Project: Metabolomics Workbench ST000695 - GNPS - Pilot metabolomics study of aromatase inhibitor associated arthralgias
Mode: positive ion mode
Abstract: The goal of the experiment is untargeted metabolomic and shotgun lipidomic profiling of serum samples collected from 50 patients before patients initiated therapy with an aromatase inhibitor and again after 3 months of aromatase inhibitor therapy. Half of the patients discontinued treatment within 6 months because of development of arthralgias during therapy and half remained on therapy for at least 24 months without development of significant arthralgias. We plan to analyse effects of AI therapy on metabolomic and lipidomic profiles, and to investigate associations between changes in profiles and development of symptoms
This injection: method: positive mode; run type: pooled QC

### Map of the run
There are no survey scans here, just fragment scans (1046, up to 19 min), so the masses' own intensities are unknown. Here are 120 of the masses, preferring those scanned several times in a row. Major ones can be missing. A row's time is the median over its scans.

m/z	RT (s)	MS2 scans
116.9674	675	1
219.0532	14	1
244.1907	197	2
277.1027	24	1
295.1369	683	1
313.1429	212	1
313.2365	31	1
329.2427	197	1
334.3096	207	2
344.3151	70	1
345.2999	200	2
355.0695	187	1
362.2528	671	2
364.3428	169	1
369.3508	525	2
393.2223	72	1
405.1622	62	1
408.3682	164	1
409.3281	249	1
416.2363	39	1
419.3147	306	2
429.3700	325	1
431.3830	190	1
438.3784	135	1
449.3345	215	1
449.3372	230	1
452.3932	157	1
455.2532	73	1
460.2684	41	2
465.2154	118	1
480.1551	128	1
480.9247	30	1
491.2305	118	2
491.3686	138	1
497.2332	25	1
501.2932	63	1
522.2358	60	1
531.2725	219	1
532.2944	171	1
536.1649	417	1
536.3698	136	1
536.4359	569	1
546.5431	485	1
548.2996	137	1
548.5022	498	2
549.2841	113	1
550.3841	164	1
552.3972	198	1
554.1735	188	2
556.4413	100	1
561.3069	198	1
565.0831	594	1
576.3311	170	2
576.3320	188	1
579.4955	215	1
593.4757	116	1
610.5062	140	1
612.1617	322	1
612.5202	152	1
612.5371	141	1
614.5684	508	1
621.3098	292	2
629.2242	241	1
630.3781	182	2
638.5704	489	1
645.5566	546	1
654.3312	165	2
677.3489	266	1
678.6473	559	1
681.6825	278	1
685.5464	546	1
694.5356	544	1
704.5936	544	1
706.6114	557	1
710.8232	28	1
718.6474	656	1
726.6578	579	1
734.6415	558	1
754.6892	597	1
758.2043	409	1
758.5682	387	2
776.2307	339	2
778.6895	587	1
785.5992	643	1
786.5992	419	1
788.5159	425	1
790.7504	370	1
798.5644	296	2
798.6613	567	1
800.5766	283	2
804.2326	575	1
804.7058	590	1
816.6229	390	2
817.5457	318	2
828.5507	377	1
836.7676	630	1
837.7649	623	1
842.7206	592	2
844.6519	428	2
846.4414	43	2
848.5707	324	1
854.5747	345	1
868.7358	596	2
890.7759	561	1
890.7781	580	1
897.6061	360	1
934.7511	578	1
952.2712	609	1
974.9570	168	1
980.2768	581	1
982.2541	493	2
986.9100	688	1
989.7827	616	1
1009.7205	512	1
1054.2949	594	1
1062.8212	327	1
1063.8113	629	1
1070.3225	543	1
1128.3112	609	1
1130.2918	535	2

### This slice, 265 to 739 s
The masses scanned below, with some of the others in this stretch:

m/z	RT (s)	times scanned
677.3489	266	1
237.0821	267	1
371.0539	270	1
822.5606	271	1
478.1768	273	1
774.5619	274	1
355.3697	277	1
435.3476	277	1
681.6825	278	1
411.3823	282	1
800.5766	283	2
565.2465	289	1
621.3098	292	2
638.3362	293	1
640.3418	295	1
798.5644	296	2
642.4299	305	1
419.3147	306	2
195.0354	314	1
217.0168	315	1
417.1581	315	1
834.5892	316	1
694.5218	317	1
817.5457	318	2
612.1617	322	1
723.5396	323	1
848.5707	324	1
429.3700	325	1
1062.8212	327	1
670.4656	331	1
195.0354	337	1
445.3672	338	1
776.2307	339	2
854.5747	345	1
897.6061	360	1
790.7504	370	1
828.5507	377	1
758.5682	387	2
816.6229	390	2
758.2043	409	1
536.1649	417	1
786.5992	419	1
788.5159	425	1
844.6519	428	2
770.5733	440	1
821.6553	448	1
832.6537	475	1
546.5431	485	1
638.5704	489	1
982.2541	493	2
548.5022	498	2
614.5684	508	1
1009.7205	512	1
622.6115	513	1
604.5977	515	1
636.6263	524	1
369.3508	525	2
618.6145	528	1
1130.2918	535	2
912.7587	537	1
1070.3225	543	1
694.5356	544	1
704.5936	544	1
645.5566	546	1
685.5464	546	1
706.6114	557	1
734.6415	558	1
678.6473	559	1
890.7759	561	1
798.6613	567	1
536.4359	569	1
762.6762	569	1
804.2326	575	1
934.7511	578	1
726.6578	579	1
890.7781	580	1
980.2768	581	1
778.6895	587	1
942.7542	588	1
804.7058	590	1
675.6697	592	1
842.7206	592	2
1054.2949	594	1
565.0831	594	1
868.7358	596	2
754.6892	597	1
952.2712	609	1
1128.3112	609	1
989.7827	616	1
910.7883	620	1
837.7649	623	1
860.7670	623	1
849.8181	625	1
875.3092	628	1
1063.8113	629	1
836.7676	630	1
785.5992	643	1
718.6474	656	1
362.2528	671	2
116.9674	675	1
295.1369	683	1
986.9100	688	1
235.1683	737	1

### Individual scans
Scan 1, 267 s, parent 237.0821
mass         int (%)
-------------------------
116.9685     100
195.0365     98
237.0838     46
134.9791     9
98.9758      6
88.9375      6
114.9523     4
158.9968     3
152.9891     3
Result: Likely inorganic or metal-containing ion. (p = 0.93)

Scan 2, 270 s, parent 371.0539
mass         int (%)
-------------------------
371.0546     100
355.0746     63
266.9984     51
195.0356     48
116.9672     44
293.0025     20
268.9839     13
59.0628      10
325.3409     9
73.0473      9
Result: Likely siloxane background ion. (p = 0.95)

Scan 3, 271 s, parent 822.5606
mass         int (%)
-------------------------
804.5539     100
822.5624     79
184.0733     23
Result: Probably PC 38:6;O, C46H80NO9P, as [M+H]+. (p = 0.83).
Peak assignments:
  184.0733 C5H15NO4P+
  804.5539 C46H79NO8P+
  822.5624 precursor

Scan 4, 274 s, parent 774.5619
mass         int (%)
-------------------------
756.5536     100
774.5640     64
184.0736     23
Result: Probably PC 34:2;O, C42H80NO9P, as [M+H]+. (p = 0.75).
Peak assignments:
  184.0736 C5H15NO4P+
  756.5536 C42H79NO8P+
  774.5640 precursor

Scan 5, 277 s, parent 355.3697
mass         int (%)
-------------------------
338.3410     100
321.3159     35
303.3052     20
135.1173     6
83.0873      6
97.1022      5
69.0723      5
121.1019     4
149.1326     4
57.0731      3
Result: Tentative composition C22H47N2O+. (p = 0.81).
Peak assignments:
  97.1022 C7H13+
  135.1173 C10H15+
  338.3410 C22H44NO+

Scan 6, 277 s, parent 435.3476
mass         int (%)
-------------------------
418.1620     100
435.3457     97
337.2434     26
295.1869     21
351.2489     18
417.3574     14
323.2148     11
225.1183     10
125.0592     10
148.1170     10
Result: Tentative composition C27H47O4+. A better scan would help confirm this. Some main peaks are unassigned, so the spectrum may be mixed.

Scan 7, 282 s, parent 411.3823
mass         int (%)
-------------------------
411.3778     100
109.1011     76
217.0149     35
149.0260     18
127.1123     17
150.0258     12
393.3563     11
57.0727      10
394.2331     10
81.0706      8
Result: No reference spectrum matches. No confident formula. By mass alone: 109.1011 C8H13+, 81.0706 C6H9+.

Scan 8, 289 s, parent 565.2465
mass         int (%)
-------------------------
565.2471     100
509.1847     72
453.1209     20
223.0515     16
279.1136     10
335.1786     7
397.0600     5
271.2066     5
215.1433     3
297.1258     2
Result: Tentative composition C29H43O7P2+. (p = 0.58).
Peak assignments:
  271.2066 C19H27O+
  397.0600 C17H19O7P2+
  453.1209 C21H27O7P2+
  509.1847 C25H35O7P2+
  565.2471 precursor

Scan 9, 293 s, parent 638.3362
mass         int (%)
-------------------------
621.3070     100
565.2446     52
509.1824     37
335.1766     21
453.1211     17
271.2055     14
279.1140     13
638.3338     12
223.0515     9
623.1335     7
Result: Tentative composition C33H54NO7P2+. This ion alone may not settle the call.

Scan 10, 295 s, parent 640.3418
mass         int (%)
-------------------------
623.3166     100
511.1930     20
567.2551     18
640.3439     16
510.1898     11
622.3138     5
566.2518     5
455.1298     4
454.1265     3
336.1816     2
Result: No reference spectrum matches. No confident formula. Neutral losses: NH3 to 623.3166.

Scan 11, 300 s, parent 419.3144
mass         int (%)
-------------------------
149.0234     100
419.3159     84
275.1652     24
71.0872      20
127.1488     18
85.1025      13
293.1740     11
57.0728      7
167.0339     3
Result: [M+H]+ of C26H42O4; probably Diisononyl phthalate, CC(C)CCCCCCOC(=O)c1ccccc1C(=O)OCCCCCCC(C)C or a near isomer. (p = 0.76). Likely class: Benzene and substituted derivatives.
Peak assignments:
  85.1025 C6H13+
  127.1488 C9H19+
  149.0234 C8H5O3+
  275.1652 C17H23O3+
  293.1740 C17H25O4+
  419.3159 precursor

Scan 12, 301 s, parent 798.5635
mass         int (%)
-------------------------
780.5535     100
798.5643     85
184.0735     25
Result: C44H81NO9P+; most likely C44H80NO9P as [M+H]+. No structure assigned. (p = 0.89).
Peak assignments:
  184.0735 C5H15NO4P+
  780.5535 C44H79NO8P+
  798.5643 precursor

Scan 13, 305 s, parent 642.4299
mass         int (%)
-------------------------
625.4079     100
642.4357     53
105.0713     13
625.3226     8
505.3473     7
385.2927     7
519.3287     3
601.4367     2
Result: Tentative composition C38H60NO7+. (p = 0.51).
Peak assignments:
  105.0713 C8H9+
  625.4079 C38H57O7+
  642.4357 precursor
Structure candidates for C38H56O7 [M+NH4]+, most likely first:
  CCCCCCCCCCCCCCCC(=O)OCC(O)C1OC(c2ccc(C)cc2)OC2COC(c3ccc(C)cc3)OC21 (in silico), p=0.10
  not listed, p=0.90

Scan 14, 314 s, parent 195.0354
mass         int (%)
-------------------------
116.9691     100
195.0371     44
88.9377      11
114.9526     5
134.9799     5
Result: Likely inorganic or metal-containing ion. (p = 0.80)

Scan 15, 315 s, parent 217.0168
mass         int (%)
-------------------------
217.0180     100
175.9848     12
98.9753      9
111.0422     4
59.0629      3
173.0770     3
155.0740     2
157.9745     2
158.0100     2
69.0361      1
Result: Likely inorganic or metal-containing ion. (p = 0.80)

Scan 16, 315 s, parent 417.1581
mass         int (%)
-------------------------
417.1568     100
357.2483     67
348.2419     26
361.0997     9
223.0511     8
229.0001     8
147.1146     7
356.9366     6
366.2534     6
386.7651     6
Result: Tentative composition C19H31O6P2+.

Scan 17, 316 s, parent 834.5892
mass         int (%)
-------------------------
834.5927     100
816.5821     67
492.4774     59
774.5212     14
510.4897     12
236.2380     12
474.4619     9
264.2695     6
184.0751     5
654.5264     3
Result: A weak lead: Hex2Cer 32:1;O2, C44H83NO13, [M+H]+. (p = 0.57).
Peak assignments:
  184.0751 C12H10NO+
  236.2380 C16H30N+
  264.2695 C18H34N+
  492.4774 C32H62NO2+
  510.4897 C32H64NO3+
  816.5821 C44H82NO12+
  834.5927 precursor

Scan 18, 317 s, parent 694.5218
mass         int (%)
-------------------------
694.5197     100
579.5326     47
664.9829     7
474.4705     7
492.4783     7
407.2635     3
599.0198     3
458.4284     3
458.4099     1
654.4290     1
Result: Likely inorganic or metal-containing ion. (p = 0.80)

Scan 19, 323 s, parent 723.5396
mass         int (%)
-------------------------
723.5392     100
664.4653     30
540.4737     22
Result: A weak lead: SM 34:2;O2, C39H77N2O6P, [M+Na]+. (p = 0.56).
Peak assignments:
  664.4653 C36H68NNaO6P+
  723.5392 precursor

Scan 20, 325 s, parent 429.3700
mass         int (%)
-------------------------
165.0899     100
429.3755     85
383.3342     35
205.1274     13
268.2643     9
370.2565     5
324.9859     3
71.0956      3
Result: Ion formula C29H49O2+; adduct and structure open. A better scan would help confirm this.

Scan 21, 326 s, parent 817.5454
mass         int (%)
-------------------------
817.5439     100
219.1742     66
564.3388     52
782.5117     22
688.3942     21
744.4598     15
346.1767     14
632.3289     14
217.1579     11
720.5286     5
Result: C48H73N4O7+; most likely C48H69N3O7 as [M+NH4]+. No structure assigned. (p = 0.74).
Peak assignments:
  219.1742 C15H23O+
  346.1767 C18H24N3O4+
  688.3942 C40H54N3O7+
  720.5286 C44H70N3O5+
  744.4598 C44H62N3O7+
  782.5117 C48H68N3O6+
  817.5439 precursor
Structure candidates for C48H69N3O7 [M+NH4]+, most likely first:
  CC(C)(C)c1cc(Cn2c(=O)n(Cc3cc(C(C)(C)C)c(O)c(C(C)(C)C)c3)c(=O)n(C(O)c3cc(C(C)(C)C)c(O)c(C(C)(C)C)c3)c2=O)cc(C(C)(C)C)c1O (in silico), p=0.12
  CC(C)(C)c1cc(Cn2c(=O)n(Cc3cc(C(C)(C)C)c(O)c(C(C)(C)C)c3)c(=O)n(Cc3cc(C(C)(C)C)c(O)c(C(C)(C)CO)c3)c2=O)cc(C(C)(C)C)c1O (in silico), p=0.04
  not listed, p=0.84

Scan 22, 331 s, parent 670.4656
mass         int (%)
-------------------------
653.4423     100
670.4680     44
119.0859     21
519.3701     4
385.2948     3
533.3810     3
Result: C40H64NO7+; most likely C40H60O7 as [M+NH4]+. No structure assigned. (p = 0.79).
Peak assignments:
  119.0859 C9H11+
  519.3701 C31H51O6+
  653.4423 C40H61O7+
  670.4680 precursor

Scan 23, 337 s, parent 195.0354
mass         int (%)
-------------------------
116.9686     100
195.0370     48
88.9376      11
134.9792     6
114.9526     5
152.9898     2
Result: Likely inorganic or metal-containing ion. (p = 0.80)

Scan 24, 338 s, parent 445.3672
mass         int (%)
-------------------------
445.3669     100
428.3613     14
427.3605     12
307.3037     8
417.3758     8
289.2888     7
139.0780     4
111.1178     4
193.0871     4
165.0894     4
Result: Tentative composition C29H49O3+. This spectrum alone may not be enough to confirm it.

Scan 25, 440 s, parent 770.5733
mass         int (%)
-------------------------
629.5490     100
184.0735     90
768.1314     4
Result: Tentative composition C43H81NO8P+. A better scan would help confirm this. (p = 0.56).
Peak assignments:
  184.0735 C5H15NO4P+
  629.5490 C41H73O4+

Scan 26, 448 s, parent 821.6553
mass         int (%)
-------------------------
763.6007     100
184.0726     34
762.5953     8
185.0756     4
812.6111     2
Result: Probably SM 41:2;O2, C46H91N2O6P, as [M+Na]+. This ion alone may not settle the call. (p = 0.76).
Peak assignments:
  763.6007 C44H85NaO6P+

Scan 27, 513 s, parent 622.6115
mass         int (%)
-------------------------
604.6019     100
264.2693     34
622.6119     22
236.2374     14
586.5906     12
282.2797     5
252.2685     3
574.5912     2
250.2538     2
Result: Cer 40:1;O2, C40H79NO3, [M+H]+; ceramide by its class-specific fragments.
Peak assignments:
  236.2374 C16H30N+
  264.2693 C18H34N+
  282.2797 C18H36NO+
  586.5906 C40H76NO+
  604.6019 C40H78NO2+
  622.6119 precursor

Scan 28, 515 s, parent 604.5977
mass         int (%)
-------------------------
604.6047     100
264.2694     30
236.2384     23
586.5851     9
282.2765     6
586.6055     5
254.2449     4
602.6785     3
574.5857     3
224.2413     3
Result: Appears at about the same time as scan 27, and together they fit one molecule, C40H79NO3, as [M+H]+ there and [M+H-H2O]+ here. So this ion is probably C40H78NO2+.
Peak assignments:
  236.2384 C16H30N+
  264.2694 C18H34N+
  604.6047 precursor

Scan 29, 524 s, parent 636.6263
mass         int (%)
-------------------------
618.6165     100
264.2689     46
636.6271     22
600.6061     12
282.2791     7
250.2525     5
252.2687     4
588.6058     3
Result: [M+H]+ of Cer 18:1;O2/23:0, C41H81NO3 (rule-based lipid annotation).
Peak assignments:
  250.2525 C17H32N+
  252.2687 C17H34N+
  264.2689 C18H34N+
  282.2791 C18H36NO+
  600.6061 C41H78NO+
  618.6165 C41H80NO2+
  636.6271 precursor

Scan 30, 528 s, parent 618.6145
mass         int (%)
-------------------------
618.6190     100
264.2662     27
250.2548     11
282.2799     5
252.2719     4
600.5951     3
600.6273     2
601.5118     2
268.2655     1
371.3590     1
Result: Comes out with scan 29, and together they fit one molecule, C41H81NO3, as [M+H]+ there and [M+H-H2O]+ here. The ion is then C41H80NO2+.

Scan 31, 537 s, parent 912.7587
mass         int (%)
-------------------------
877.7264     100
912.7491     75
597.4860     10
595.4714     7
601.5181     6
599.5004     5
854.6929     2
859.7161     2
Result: Tentative composition C57H100NO7+. The selected precursor is its M+2 isotope peak.

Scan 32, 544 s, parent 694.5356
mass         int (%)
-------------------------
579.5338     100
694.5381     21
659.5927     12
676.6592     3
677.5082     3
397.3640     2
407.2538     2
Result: Tentative composition C37H77NO8P+. This spectrum alone may not be enough to confirm it.

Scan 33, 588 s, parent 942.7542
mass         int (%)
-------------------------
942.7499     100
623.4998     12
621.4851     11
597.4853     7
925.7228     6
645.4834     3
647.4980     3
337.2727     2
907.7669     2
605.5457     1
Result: Ion formula C61H100NO6+; adduct and structure open.

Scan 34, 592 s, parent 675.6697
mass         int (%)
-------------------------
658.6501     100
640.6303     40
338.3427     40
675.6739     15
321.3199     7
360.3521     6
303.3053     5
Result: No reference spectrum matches. Tentative formulas, best first: C44H87N2O2+, score 0.26. Neutral losses: NH3 to 658.6501.

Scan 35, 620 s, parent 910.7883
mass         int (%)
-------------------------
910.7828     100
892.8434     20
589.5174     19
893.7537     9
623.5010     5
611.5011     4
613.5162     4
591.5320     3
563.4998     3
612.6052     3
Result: Ion formula C58H104NO6+; adduct and structure open. (p = 0.99).
Peak assignments:
  589.5174 C38H69O4+
  591.5320 C38H71O4+
  611.5011 C40H67O4+
  623.5010 C41H67O4+
  910.7828 precursor

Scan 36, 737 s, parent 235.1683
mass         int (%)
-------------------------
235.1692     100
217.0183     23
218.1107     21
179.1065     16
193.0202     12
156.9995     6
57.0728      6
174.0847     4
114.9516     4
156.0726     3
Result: Tentative composition C15H23O2+. This spectrum alone may not be enough to confirm it.

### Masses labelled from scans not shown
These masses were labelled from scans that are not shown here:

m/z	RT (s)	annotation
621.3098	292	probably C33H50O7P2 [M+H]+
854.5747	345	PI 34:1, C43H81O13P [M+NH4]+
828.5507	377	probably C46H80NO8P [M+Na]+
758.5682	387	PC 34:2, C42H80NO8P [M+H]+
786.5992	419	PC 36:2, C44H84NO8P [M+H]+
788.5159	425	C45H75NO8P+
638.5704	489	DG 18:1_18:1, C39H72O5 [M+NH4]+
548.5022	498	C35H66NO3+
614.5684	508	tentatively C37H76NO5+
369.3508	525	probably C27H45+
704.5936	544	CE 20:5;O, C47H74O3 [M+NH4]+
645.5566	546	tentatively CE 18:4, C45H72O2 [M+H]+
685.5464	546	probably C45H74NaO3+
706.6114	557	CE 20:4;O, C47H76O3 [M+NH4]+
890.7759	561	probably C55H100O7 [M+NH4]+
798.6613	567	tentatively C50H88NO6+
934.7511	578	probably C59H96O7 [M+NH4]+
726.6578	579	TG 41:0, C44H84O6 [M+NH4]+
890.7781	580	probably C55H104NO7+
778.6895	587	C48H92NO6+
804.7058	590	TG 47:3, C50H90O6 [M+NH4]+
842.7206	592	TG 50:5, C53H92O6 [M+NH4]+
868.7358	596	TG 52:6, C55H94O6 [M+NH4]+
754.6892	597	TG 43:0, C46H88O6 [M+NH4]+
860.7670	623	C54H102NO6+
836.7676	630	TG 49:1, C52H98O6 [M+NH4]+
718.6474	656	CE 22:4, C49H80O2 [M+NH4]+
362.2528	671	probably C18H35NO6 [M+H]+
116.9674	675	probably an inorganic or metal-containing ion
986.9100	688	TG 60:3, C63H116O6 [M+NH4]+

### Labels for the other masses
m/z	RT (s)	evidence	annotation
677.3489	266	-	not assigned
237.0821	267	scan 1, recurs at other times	probably an inorganic or metal-containing ion (perhaps background, or a peak's tail)
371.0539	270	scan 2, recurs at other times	probably a siloxane background ion (perhaps background, or a peak's tail)
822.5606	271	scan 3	likely PC 38:6;O, C46H80NO9P [M+H]+
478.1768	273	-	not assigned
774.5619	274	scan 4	likely PC 34:2;O, C42H80NO9P [M+H]+
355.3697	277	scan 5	tentatively C22H47N2O+
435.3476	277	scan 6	tentatively C27H47O4+ (the spectrum may be mixed)
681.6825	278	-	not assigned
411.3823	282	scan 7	not assigned
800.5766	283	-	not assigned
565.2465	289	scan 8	tentatively C29H43O7P2+
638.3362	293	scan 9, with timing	probably [M+NH4]+ of the molecule that gives 621.3098 (C33H50O7P2)
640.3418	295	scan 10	not assigned
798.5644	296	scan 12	probably C44H80NO9P [M+H]+
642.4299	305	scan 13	tentatively C38H60NO7+
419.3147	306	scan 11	likely Diisononyl phthalate or an isomer, C26H42O4 [M+H]+, usually a lab contaminant
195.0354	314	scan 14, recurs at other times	probably an inorganic or metal-containing ion (perhaps background, or a peak's tail)
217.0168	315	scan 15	probably an inorganic or metal-containing ion
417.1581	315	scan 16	tentatively C19H31O6P2+
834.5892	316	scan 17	tentatively Hex2Cer 32:1;O2, C44H83NO13 [M+H]+
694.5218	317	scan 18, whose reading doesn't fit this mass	not assigned
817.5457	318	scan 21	probably C48H69N3O7 [M+NH4]+
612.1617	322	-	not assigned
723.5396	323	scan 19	tentatively SM 34:2;O2, C39H77N2O6P [M+Na]+
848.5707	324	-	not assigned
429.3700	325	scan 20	probably C29H49O2+
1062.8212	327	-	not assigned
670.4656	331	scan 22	probably C40H60O7 [M+NH4]+
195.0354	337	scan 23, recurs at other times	probably an inorganic or metal-containing ion (perhaps background, or a peak's tail)
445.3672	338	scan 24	tentatively C29H49O3+
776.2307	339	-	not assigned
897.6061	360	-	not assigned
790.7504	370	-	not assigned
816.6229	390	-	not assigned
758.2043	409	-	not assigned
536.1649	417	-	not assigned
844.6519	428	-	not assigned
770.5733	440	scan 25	tentatively C43H81NO8P+
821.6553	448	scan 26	likely SM 41:2;O2, C46H91N2O6P [M+Na]+
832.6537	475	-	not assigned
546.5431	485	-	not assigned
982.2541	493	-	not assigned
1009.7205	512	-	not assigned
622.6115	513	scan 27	Cer 40:1;O2, C40H79NO3 [M+H]+
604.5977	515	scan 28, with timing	probably [M+H-H2O]+ of the molecule that gives 622.6115 (Cer 40:1;O2)
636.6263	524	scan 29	Cer 18:1;O2/23:0, C41H81NO3 [M+H]+
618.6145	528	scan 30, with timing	probably [M+H-H2O]+ of the molecule that gives 636.6263 (Cer 18:1;O2/23:0)
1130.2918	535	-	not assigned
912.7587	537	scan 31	perhaps an isotope peak of C57H100NO7+
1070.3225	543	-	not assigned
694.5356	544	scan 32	tentatively C37H77NO8P+
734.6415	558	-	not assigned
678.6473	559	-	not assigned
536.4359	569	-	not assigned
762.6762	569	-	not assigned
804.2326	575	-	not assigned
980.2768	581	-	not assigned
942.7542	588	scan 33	probably C61H100NO6+
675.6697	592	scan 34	not assigned
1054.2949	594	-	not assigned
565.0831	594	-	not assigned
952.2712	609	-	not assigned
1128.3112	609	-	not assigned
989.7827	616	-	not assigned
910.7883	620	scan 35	C58H104NO6+
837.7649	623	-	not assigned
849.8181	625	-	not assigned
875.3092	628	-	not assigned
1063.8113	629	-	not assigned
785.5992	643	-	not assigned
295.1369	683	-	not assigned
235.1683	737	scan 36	tentatively C15H23O2+

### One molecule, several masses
- At 292 s, 2 masses probably come from one molecule, C33H50O7P2: 621.3098 [M+H]+ and 638.3362 [M+NH4]+.
- At 513 s, 2 masses probably come from one molecule, Cer 40:1;O2 (C40H79NO3): 622.6115 [M+H]+ and 604.5977 [M+H-H2O]+.
- At 524 s, 2 masses probably come from one molecule, Cer 18:1;O2/23:0 (C41H81NO3): 636.6263 [M+H]+ and 618.6145 [M+H-H2O]+.